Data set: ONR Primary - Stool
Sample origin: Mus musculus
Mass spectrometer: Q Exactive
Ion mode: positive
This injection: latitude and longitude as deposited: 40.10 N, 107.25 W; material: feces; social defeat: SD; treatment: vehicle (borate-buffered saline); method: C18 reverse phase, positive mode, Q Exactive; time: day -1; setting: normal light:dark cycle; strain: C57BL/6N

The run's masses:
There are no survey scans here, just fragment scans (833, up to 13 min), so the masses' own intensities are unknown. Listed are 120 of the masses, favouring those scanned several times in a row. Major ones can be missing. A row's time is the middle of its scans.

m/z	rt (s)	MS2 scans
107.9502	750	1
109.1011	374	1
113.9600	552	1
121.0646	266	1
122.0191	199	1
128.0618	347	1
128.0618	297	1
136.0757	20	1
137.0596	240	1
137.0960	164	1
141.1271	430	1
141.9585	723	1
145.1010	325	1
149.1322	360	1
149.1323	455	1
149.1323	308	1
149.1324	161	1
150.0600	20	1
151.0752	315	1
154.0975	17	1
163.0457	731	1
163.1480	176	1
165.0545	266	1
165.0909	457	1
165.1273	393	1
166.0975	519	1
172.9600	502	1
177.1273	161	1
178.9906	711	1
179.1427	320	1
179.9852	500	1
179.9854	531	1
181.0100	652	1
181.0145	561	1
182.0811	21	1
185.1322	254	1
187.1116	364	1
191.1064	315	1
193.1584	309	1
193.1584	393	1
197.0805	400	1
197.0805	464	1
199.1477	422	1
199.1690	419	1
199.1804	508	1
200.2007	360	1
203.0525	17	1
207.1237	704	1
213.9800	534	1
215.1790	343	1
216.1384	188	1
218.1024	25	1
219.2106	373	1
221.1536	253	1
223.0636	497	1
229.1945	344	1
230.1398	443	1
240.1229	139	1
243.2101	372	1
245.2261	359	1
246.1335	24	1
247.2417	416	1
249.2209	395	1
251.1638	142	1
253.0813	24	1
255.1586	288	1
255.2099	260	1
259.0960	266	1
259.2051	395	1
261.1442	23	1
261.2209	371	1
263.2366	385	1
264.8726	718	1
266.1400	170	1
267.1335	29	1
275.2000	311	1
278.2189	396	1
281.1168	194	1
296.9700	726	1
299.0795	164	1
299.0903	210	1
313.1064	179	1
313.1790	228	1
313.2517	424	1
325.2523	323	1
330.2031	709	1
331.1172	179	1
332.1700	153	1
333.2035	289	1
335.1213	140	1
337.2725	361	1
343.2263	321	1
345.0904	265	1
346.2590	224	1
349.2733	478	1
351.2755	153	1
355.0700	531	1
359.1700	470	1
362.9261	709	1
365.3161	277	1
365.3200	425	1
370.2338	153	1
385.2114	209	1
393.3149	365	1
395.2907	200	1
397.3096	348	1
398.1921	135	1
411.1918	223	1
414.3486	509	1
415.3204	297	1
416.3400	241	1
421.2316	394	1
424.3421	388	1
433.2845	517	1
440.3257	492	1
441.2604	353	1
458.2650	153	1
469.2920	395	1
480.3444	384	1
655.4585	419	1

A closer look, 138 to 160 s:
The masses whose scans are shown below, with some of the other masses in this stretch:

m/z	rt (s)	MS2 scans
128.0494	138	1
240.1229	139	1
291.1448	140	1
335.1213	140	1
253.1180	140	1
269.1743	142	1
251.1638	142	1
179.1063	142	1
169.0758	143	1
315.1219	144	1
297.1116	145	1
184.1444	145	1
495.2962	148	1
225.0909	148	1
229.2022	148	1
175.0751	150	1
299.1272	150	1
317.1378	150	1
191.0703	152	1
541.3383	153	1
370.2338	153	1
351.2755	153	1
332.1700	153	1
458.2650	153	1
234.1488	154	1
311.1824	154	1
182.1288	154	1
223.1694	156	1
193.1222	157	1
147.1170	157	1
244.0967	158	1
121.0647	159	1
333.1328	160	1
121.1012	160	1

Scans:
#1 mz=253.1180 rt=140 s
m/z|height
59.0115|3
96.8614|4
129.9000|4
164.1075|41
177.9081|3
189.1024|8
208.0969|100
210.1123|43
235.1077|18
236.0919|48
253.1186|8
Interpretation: C12H17N2O4+; most likely C12H16N2O4 as [M+H]+. No structure assigned.
Annotated peaks: 253.1186 precursor; 236.0919 C12H14NO4+ (loss of NH3); 235.1077 C12H15N2O3+ (loss of H2O); 210.1123 C11H16NO3+ (loss of HNCO); 208.0969 C11H14NO3+ (loss of CH3NO); 189.1024 C11H13N2O+ (loss of CH2O2 + H2O); 164.1075 C10H14NO+ (loss of C2H3NO3)

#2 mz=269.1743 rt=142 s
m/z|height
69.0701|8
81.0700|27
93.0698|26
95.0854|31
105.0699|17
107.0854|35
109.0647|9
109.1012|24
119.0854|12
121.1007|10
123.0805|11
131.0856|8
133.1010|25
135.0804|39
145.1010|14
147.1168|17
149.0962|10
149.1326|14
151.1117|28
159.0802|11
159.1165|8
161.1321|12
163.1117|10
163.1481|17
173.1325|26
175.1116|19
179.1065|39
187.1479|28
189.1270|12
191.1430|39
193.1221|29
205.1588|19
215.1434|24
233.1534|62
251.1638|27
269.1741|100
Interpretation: C15H25O4+; most likely C15H24O4 as [M+H]+. No structure assigned.
Annotated peaks: 269.1741 precursor; 251.1638 C15H23O3+ (loss of H2O); 233.1534 C15H21O2+ (loss of 2 H2O); 215.1434 C15H19O+ (loss of 3 H2O); 205.1588 C14H21O+ (loss of CH2O2 + H2O); 193.1221 C12H17O2+ (loss of C3H8O2); 191.1430 C13H19O+ (loss of C2H6O3); 189.1270 C13H17O+; 187.1479 C14H19+; 179.1065 C11H15O2+ (loss of C4H10O2); 175.1116 C12H15O+; 173.1325 C13H17+; 163.1481 C12H19+; 163.1117 C11H15O+; 161.1321 C12H17+; 159.1165 C12H15+; 151.1117 C10H15O+; 149.1326 C11H17+; 149.0962 C10H13O+; 147.1168 C11H15+; 145.1010 C11H13+; 135.0804 C9H11O+; 133.1010 C10H13+; 131.0856 C10H11+; 123.0805 C8H11O+; 121.1007 C9H13+; 119.0854 C9H11+; 109.1012 C8H13+; 109.0647 C7H9O+; 107.0854 C8H11+; 105.0699 C8H9+; 95.0854 C7H11+; 93.0698 C7H9+; 81.0700 C6H9+; 69.0701 C5H9+
Possible structures for C15H24O4 [M+H]+ (probability): Deoxydihydro-artemisinin, CC1CCC2C(C)C(O)OC3OC4(C)CCC1C32O4, p=0.10; CC1CCC2C(C)COC3OC4(C)CCC1C32OO4, p=0.03; none of these, p=0.87

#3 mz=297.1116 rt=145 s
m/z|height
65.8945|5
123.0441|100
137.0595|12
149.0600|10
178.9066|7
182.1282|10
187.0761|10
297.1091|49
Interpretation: Composition C18H17O4+; not identified further.
Annotated peaks: 297.1091 precursor; 187.0761 C12H11O2+; 149.0600 C9H9O2+; 137.0595 C8H9O2+; 123.0441 C7H7O2+

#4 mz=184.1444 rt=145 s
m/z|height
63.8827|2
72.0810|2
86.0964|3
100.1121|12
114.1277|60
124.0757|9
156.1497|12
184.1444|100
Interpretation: C9H18N3O+; most likely C9H17N3O as [M+H]+. No structure assigned. Likely class: Carboxylic acids and derivatives.
Annotated peaks: 184.1444 precursor; 156.1497 C8H18N3+ (loss of CO); 124.0757 C7H10NO+ (loss of C2H8N2); 114.1277 C7H16N+ (loss of C2H2N2O); 100.1121 C6H14N+ (loss of C3H4N2O); 86.0964 C5H12N+ (loss of C4H6N2O)
Possible structures for C9H17N3O [M+H]+ (probability): CCCCCC1C(=O)N=C(N)N1C (in silico), p=0.16; none of these, p=0.84

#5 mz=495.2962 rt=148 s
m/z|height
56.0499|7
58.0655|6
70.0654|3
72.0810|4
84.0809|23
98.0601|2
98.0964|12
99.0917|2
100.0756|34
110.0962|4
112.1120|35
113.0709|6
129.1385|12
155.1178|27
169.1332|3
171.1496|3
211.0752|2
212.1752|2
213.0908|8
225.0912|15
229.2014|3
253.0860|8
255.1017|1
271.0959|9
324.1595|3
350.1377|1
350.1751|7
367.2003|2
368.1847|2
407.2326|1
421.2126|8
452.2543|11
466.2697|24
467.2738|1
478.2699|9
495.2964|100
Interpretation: C28H39N4O4+; most likely C28H38N4O4 as [M+H]+. No structure assigned. Likely class: Macrolactams.
Annotated peaks: 495.2964 precursor; 478.2699 C28H36N3O4+ (loss of NH3); 466.2697 C27H36N3O4+ (loss of CH3N); 452.2543 C26H34N3O4+ (loss of C2H5N); 421.2126 C25H29N2O4+ (loss of C3H10N2); 368.1847 C22H26NO4+; 367.2003 C22H27N2O3+; 350.1751 C22H24NO3+; 324.1595 C20H22NO3+; 271.0959 C16H15O4+; 253.0860 C16H13O3+; 229.2014 C11H25N4O+; 225.0912 C15H13O2+; 213.0908 C14H13O2+; 212.1752 C11H22N3O+; 211.0752 C14H11O2+; 171.1496 C9H19N2O+; 169.1332 C9H17N2O+; 155.1178 C8H15N2O+; 129.1385 C7H17N2+; 113.0709 C5H9N2O+; 112.1120 C7H14N+; 110.0962 C7H12N+; 100.0756 C5H10NO+; 99.0917 C5H11N2+; 98.0964 C6H12N+; 98.0601 C5H8NO+; 84.0809 C5H10N+; 72.0810 C4H10N+; 70.0654 C4H8N+; 58.0655 C3H8N+; 56.0499 C3H6N+
Possible structures for C28H38N4O4 [M+H]+ (probability): O=C1CC2NCCCNCCCCN(CCCN1)C(=O)CCc1ccc(O)c(c1)Oc1ccc2cc1 (in silico), p=0.18; none of these, p=0.82

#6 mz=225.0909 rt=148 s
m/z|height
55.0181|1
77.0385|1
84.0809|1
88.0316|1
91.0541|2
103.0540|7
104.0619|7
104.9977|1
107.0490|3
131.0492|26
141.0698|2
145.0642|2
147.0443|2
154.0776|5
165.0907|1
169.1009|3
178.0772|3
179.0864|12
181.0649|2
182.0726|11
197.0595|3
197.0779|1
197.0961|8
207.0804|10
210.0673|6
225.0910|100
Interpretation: Composition C15H13O2+; not identified further.
Annotated peaks: 225.0910 precursor; 210.0673 C14H10O2+•; 207.0804 C15H11O+ (loss of H2O); 197.0961 C14H13O+ (loss of CO); 197.0595 C13H9O2+ (loss of C2H4); 182.0726 C13H10O+•; 181.0649 C13H9O+ (loss of C2H4O); 179.0864 C14H11+ (loss of CH2O2); 178.0772 C14H10+•; 169.1009 C13H13+ (loss of C2O2); 154.0776 C12H10+•; 147.0443 C9H7O2+ (loss of C6H6); 145.0642 C10H9O+ (loss of C5H4O); 141.0698 C11H9+ (loss of C4H4O2); 131.0492 C9H7O+ (loss of C6H6O); 107.0490 C7H7O+; 104.0619 C8H8+•; 103.0540 C8H7+; 91.0541 C7H7+; 77.0385 C6H5+

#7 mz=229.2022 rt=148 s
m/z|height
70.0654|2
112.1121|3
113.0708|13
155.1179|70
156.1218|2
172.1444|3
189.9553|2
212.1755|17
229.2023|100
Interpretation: C11H25N4O+; most likely C11H24N4O as [M+H]+. No structure assigned.
Annotated peaks: 229.2023 precursor; 212.1755 C11H22N3O+ (loss of NH3); 155.1179 C8H15N2O+ (loss of C3H10N2); 113.0708 C5H9N2O+; 112.1121 C7H14N+
Possible structures for C11H24N4O [M+H]+ (probability): NCCCNCCCCN1CCCNC1=O (in silico), p=0.15; N-(3-aminopropyl)-N'-(3-isocyanatopropyl)butane-1,4-diamine, NCCCNCCCCNCCCN=C=O, p=0.03; none of these, p=0.82

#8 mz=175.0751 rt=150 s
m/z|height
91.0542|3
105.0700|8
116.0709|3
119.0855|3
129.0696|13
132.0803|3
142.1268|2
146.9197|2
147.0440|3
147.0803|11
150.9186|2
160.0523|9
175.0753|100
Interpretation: Composition C11H11O2+; not identified further.
Annotated peaks: 175.0753 precursor; 160.0523 C10H8O2+•; 147.0803 C10H11O+ (loss of CO); 147.0440 C9H7O2+ (loss of C2H4); 129.0696 C10H9+ (loss of CH2O2); 119.0855 C9H11+ (loss of C2O2); 105.0700 C8H9+ (loss of C3H2O2); 91.0542 C7H7+ (loss of C4H4O2)

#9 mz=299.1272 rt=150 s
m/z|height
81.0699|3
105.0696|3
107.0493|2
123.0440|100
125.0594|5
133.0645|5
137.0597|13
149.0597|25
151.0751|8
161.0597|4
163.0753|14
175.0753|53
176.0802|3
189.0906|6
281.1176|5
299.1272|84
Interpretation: Composition C18H19O4+; not identified further.
Annotated peaks: 299.1272 precursor; 281.1176 C18H17O3+ (loss of H2O); 189.0906 C12H13O2+; 175.0753 C11H11O2+; 163.0753 C10H11O2+; 161.0597 C10H9O2+; 151.0751 C9H11O2+; 149.0597 C9H9O2+; 137.0597 C8H9O2+; 133.0645 C9H9O+; 125.0594 C7H9O2+; 123.0440 C7H7O2+

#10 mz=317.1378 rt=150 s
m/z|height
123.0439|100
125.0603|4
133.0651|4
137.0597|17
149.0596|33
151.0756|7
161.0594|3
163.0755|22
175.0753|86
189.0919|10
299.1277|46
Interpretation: Composition C18H21O5+; not identified further.
Annotated peaks: 299.1277 C18H19O4+ (loss of H2O); 189.0919 C12H13O2+; 175.0753 C11H11O2+; 163.0755 C10H11O2+; 151.0756 C9H11O2+; 149.0596 C9H9O2+; 137.0597 C8H9O2+; 133.0651 C9H9O+; 125.0603 C7H9O2+; 123.0439 C7H7O2+

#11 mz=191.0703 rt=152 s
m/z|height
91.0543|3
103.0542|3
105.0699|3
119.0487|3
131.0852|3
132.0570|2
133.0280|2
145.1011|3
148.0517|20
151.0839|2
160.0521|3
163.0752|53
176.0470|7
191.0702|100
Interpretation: Composition C11H11O3+; not identified further. Likely class: Cinnamic acids and derivatives.
Annotated peaks: 191.0702 precursor; 176.0470 C10H8O3+•; 163.0752 C10H11O2+ (loss of CO); 148.0517 C9H8O2+•; 119.0487 C8H7O+ (loss of C3H4O2); 105.0699 C8H9+ (loss of C3H2O3); 103.0542 C8H7+ (loss of C3H4O3); 91.0543 C7H7+

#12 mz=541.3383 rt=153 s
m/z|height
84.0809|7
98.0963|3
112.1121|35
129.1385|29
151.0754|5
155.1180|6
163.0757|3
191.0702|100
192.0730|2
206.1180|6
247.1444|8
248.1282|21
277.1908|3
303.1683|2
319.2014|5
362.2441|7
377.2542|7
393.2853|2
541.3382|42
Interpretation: C30H45N4O5+; most likely C30H44N4O5 as [M+H]+. No structure assigned.
Annotated peaks: 541.3382 precursor; 377.2542 C20H33N4O3+; 362.2441 C20H32N3O3+; 319.2014 C18H27N2O3+; 248.1282 C14H18NO3+; 247.1444 C14H19N2O2+; 206.1180 C12H16NO2+; 191.0702 C11H11O3+; 155.1180 C8H15N2O+; 151.0754 C9H11O2+; 129.1385 C7H17N2+; 112.1121 C7H14N+; 84.0809 C5H10N+

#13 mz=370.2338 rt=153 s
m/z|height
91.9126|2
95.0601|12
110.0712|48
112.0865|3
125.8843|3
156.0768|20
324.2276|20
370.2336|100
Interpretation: Ion formula probably C18H32N3O5+. Likely class: Carboxylic acids and derivatives.
Annotated peaks: 370.2336 precursor; 324.2276 C17H30N3O3+ (loss of CH2O2); 156.0768 C6H10N3O2+; 112.0865 C5H10N3+; 110.0712 C5H8N3+; 95.0601 C5H7N2+

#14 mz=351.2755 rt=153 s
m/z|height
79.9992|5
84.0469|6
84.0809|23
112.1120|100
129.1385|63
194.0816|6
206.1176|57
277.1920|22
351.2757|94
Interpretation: C19H35N4O2+; most likely C19H34N4O2 as [M+H]+. No structure assigned. Likely class: Phenols.
Annotated peaks: 351.2757 precursor; 277.1920 C16H25N2O2+ (loss of C3H10N2); 206.1176 C12H16NO2+; 129.1385 C7H17N2+; 112.1120 C7H14N+; 84.0809 C5H10N+
Possible structures for C19H34N4O2 [M+H]+ (probability): NCCCNCCCCNCCCNC(=O)CCc1ccc(O)cc1, p=0.45; NCCCNCCCCNCCCNC(=O)CCc1ccccc1O, p=0.06; NCCCNCCCCNCCCNC(=O)CCc1cccc(O)c1, p=0.05; none of these, p=0.44

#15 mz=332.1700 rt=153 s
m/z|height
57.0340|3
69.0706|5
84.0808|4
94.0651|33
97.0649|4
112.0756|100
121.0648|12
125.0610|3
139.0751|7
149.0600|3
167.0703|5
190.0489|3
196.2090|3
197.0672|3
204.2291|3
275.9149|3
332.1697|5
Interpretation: Ion formula probably C15H26NO7+.
Annotated peaks: 332.1697 precursor; 167.0703 C9H11O3+; 139.0751 C8H11O2+; 121.0648 C8H9O+; 112.0756 C6H10NO+; 94.0651 C6H8N+; 69.0706 C5H9+

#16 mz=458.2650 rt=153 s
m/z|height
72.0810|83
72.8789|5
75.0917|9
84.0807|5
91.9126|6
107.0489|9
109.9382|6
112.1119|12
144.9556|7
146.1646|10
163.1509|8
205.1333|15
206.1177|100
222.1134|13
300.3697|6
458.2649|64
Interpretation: C25H36N3O5+; most likely C25H35N3O5 as [M+H]+. No structure assigned. Likely class: Phenols. This scan alone may not settle the call.
Annotated peaks: 458.2649 precursor; 222.1134 C12H16NO3+; 206.1177 C12H16NO2+; 205.1333 C12H17N2O+; 146.1646 C7H20N3+; 112.1119 C7H14N+; 107.0489 C7H7O+; 84.0807 C5H10N+; 75.0917 C3H11N2+; 72.0810 C4H10N+
Possible structures for C25H35N3O5 [M+H]+ (probability): NCCCCN(CCCNC(=O)CCc1ccc(O)cc1)C(=O)CCc1ccc(O)c(O)c1 (in silico), p=0.09; NCCCCN(CCCNC(=O)CCc1ccc(O)c(O)c1)C(=O)CCc1ccc(O)cc1 (in silico), p=0.05; none of these, p=0.86

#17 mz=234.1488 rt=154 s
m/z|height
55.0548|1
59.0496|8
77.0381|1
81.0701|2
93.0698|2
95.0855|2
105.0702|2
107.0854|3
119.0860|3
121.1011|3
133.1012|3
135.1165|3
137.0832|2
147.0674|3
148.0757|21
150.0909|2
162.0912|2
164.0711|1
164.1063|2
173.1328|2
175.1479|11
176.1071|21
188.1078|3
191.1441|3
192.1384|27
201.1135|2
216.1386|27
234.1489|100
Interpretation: Composition C14H20NO2+; not identified further.
Annotated peaks: 234.1489 precursor; 216.1386 C14H18NO+ (loss of H2O); 192.1384 C12H18NO+ (loss of C2H2O); 188.1078 C12H14NO+ (loss of C2H6O); 176.1071 C11H14NO+ (loss of C3H6O); 175.1479 C13H19+ (loss of CHNO2); 173.1328 C13H17+ (loss of CH3NO2); 164.1063 C10H14NO+ (loss of C4H6O); 164.0711 C9H10NO2+ (loss of C5H10); 162.0912 C10H12NO+ (loss of C4H8O); 150.0909 C9H12NO+ (loss of C5H8O); 148.0757 C9H10NO+ (loss of C5H10O); 135.1165 C10H15+ (loss of C4H5NO2); 133.1012 C10H13+; 121.1011 C9H13+; 119.0860 C9H11+; 107.0854 C8H11+; 105.0702 C8H9+; 95.0855 C7H11+; 93.0698 C7H9+; 81.0701 C6H9+; 77.0381 C6H5+; 59.0496 C3H7O+; 55.0548 C4H7+

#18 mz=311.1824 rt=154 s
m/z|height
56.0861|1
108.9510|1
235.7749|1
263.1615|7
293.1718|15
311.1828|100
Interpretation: Composition C15H28NaO5+; not identified further.
Annotated peaks: 311.1828 precursor; 293.1718 C15H26NaO4+ (loss of H2O); 263.1615 C14H24NaO3+ (loss of CH4O2)

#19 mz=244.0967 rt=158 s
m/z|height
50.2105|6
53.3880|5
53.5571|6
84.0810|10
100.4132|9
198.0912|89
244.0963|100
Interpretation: Composition C14H14NO3+; not identified further.
Annotated peaks: 244.0963 precursor; 198.0912 C13H12NO+ (loss of CH2O2)

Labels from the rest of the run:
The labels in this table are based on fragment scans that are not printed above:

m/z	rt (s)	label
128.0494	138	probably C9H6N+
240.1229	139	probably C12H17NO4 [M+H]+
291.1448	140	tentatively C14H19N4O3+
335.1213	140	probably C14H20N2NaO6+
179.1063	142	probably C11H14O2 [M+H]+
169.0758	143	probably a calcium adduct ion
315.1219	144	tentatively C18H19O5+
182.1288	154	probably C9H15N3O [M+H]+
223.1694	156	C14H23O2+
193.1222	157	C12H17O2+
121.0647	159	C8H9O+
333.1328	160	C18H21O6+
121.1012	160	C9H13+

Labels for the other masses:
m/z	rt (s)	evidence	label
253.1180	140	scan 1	probably C12H16N2O4 [M+H]+
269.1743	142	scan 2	probably C15H24O4 [M+H]+
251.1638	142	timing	probably [M+H-H2O]+ of the molecule that gives 269.1743 (C15H24O4)
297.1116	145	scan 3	C18H17O4+
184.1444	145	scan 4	probably C9H17N3O [M+H]+
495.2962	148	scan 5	probably C28H38N4O4 [M+H]+
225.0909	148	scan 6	C15H13O2+
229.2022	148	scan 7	probably C11H24N4O [M+H]+
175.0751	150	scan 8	C11H11O2+
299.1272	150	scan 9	C18H19O4+
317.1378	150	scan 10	C18H21O5+
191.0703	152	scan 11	C11H11O3+
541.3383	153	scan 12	probably C30H44N4O5 [M+H]+
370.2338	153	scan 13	tentatively C18H32N3O5+
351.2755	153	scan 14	probably C19H34N4O2 [M+H]+
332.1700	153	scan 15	tentatively C15H26NO7+
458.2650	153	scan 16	probably C25H35N3O5 [M+H]+
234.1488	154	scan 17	C14H20NO2+
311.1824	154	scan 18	C15H28NaO5+
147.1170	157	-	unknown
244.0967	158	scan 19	C14H14NO3+

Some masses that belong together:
- At 142 s, 2 masses probably come from one molecule, C15H24O4: 269.1743 [M+H]+ and 251.1638 [M+H-H2O]+.